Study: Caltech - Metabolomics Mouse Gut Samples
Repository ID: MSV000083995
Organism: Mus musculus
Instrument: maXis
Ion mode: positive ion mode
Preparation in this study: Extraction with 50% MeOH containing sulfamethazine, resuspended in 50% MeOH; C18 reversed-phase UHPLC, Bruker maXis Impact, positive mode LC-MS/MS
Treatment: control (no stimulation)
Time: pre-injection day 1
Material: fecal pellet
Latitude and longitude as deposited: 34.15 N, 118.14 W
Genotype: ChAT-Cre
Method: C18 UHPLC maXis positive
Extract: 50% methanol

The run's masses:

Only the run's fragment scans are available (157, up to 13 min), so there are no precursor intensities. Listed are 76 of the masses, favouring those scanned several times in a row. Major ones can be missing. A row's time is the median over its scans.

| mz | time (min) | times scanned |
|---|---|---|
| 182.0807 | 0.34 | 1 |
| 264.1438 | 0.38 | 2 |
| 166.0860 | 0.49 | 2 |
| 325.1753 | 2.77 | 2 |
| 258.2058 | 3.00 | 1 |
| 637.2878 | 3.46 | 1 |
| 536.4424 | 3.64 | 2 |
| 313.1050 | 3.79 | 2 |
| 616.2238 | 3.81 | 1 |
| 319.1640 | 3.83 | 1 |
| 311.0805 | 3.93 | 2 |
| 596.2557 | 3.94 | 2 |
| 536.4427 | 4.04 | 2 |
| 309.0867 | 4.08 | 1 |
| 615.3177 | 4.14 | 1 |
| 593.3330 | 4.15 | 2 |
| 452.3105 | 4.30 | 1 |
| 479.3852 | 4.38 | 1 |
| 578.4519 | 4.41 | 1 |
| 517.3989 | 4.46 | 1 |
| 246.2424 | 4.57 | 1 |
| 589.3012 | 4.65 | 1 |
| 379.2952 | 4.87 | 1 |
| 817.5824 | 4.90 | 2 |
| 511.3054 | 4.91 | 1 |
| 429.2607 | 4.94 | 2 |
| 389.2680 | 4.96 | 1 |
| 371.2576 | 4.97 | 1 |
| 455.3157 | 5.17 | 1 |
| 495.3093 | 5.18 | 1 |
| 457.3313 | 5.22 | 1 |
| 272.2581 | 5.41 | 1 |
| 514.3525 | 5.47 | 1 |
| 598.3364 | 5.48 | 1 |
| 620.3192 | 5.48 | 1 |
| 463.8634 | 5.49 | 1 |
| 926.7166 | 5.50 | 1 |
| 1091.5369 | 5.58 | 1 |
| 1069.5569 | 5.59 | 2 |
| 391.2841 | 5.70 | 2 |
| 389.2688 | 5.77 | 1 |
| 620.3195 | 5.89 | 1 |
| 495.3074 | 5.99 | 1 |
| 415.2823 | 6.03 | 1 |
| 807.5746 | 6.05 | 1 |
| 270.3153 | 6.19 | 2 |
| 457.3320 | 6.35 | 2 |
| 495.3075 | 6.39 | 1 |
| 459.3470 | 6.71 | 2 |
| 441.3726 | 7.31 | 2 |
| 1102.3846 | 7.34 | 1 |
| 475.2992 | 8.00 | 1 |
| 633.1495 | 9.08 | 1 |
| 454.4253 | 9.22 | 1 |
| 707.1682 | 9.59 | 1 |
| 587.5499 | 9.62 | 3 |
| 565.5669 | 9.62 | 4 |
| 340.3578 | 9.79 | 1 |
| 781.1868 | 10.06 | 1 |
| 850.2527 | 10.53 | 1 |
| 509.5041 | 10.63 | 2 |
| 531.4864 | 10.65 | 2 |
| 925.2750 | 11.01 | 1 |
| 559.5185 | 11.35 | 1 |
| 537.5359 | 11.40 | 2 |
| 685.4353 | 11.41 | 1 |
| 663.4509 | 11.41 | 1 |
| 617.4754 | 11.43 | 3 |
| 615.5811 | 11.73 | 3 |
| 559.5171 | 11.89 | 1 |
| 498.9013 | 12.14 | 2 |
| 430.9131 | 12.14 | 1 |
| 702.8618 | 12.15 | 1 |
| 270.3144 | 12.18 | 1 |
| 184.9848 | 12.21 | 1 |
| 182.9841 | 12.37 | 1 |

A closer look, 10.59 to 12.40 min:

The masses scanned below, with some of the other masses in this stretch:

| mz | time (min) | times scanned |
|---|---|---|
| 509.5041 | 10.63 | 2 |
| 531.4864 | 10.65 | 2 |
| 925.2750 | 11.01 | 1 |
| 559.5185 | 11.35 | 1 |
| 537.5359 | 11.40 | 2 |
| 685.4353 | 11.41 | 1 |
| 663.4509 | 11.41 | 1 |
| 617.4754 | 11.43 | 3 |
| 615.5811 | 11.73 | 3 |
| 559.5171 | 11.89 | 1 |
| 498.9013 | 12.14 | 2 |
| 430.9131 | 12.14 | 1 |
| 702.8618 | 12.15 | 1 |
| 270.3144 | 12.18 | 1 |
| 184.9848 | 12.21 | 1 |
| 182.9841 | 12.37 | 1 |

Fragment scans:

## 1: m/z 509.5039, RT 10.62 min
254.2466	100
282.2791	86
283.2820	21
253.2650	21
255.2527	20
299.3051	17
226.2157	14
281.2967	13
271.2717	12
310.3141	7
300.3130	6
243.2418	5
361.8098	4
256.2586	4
Peaks explained: 299.3051 C18H39N2O+, 282.2791 C18H36NO+, 254.2466 C16H32NO+. Tentatively N-[2-(tetradecanoylamino)ethyl]hexadecanamide, CCCCCCCCCCCCCCCC(=O)NCCNC(=O)CCCCCCCCCCCCC or a related isomer (C32H64N2O2, [M+H]+). Estimated probability 0.50. Class: Fatty Acyls.

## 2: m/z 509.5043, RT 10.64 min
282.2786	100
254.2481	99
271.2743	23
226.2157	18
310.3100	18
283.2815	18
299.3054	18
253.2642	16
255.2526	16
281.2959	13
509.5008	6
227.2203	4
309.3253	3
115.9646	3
Tentatively N-[2-(tetradecanoylamino)ethyl]hexadecanamide, CCCCCCCCCCCCCCCC(=O)NCCNC(=O)CCCCCCCCCCCCC or a related isomer (C32H64N2O2, [M+H]+). Estimated probability 0.50. Class: Fatty Acyls.

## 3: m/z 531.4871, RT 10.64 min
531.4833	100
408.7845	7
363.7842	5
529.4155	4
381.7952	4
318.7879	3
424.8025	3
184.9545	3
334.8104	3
Elutes with scan 1, and the two masses fit one molecule, C32H64N2O2, as [M+H]+ there and [M+Na]+ here. The ion is then C32H64N2NaO2+.

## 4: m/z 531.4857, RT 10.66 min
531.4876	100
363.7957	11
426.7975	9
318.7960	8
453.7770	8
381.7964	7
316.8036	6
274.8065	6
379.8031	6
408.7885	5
Comes out with scan 1, and together they fit one molecule, C32H64N2O2, as [M+H]+ there and [M+Na]+ here. So this ion is probably C32H64N2NaO2+.

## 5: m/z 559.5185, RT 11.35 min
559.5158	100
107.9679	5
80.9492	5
The ion is C34H68N2NaO2+. This ion alone may not settle the call.

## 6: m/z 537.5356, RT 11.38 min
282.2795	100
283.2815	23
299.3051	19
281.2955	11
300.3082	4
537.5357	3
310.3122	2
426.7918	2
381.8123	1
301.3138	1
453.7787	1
Tentatively N-[2-(hexadecanoylamino)ethyl]hexadecanamide, CCCCCCCCCCCCCCCC(=O)NCCNC(=O)CCCCCCCCCCCCCCC or a related isomer (C34H68N2O2, [M+H]+). Estimated probability 0.68. Class: Fatty Acyls.

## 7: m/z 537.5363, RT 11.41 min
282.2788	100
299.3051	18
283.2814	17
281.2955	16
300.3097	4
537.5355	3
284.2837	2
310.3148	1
Assigned product ions: 299.3051 C18H39N2O+, 282.2788 C18H36NO+, 281.2955 C18H37N2+. Tentatively N-[2-(hexadecanoylamino)ethyl]hexadecanamide, CCCCCCCCCCCCCCCC(=O)NCCNC(=O)CCCCCCCCCCCCCCC or a related isomer (C34H68N2O2, [M+H]+). Estimated probability 0.68. Class: Fatty Acyls.

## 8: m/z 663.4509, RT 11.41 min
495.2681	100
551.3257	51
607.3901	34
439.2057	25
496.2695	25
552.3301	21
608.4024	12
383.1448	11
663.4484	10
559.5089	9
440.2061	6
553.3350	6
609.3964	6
Mass differences fit C4H8 to 607.3901. Ion formula probably C42H64O4P+. This ion alone may not settle the call.

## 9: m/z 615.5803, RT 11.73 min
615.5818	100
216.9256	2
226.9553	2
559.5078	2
Reads as inorganic or metal-containing ion. This scan alone may not settle the call. Estimated probability 0.78.

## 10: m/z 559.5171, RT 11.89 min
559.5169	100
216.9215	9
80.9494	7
Reads as inorganic or metal-containing ion. This scan alone may not settle the call. Estimated probability 0.78.

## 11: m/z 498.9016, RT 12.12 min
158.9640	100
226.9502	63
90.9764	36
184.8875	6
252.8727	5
Reads as salt cluster ion. Estimated probability 0.96.

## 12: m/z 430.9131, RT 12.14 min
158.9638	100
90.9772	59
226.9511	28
Reads as salt cluster ion. Estimated probability 0.84.

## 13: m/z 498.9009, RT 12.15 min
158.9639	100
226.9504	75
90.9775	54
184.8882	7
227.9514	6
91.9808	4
Reads as salt cluster ion. Estimated probability 0.96.

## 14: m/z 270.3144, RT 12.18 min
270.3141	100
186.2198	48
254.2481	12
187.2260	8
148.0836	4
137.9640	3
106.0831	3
The ion is C18H40N+. This scan alone may not settle the call.

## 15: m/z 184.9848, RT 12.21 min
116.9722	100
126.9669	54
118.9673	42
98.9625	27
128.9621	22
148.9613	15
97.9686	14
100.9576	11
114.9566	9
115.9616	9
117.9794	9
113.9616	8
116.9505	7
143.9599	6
Reads as inorganic or metal-containing ion. Estimated probability 0.80.

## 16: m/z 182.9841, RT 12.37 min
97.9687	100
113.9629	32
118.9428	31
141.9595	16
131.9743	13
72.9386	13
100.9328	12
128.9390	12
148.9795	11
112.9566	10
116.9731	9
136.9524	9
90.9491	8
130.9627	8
Reads as inorganic or metal-containing ion. Estimated probability 0.80.

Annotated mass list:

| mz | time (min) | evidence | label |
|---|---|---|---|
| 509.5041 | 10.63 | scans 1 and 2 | tentatively N-[2-(tetradecanoylamino)ethyl]hexadecanamide or an isomer, C32H64N2O2 [M+H]+, usually a lab contaminant |
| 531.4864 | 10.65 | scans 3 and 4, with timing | probably [M+Na]+ of the molecule that gives 509.5041 (C32H64N2O2), usually a lab contaminant |
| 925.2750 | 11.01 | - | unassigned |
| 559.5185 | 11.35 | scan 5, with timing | probably [M+Na]+ of the molecule that gives 537.5359 (tentatively N-[2-(hexadecanoylamino)ethyl]hexadecanamide or an isomer), usually a lab contaminant |
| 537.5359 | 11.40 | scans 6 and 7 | tentatively N-[2-(hexadecanoylamino)ethyl]hexadecanamide or an isomer, C34H68N2O2 [M+H]+, usually a lab contaminant |
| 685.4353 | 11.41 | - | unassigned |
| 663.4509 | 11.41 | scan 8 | tentatively C42H64O4P+ |
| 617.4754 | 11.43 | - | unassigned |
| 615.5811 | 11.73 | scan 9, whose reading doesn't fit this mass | unassigned |
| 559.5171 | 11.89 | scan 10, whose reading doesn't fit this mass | unassigned |
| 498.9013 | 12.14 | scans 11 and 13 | probably a salt cluster ion |
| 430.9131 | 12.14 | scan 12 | probably a salt cluster ion |
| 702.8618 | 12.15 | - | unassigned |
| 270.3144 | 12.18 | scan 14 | probably C18H40N+ |
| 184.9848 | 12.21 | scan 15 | probably an inorganic or metal-containing ion |
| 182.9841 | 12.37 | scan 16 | probably an inorganic or metal-containing ion |

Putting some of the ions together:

- At 10.63 min, 2 masses probably come from one molecule, tentatively N-[2-(tetradecanoylamino)ethyl]hexadecanamide or an isomer (C32H64N2O2), usually a lab contaminant: 509.5041 [M+H]+ and 531.4864 [M+Na]+.
- At 11.40 min, 2 masses probably come from one molecule, tentatively N-[2-(hexadecanoylamino)ethyl]hexadecanamide or an isomer (C34H68N2O2), usually a lab contaminant: 537.5359 [M+H]+ and 559.5185 [M+Na]+.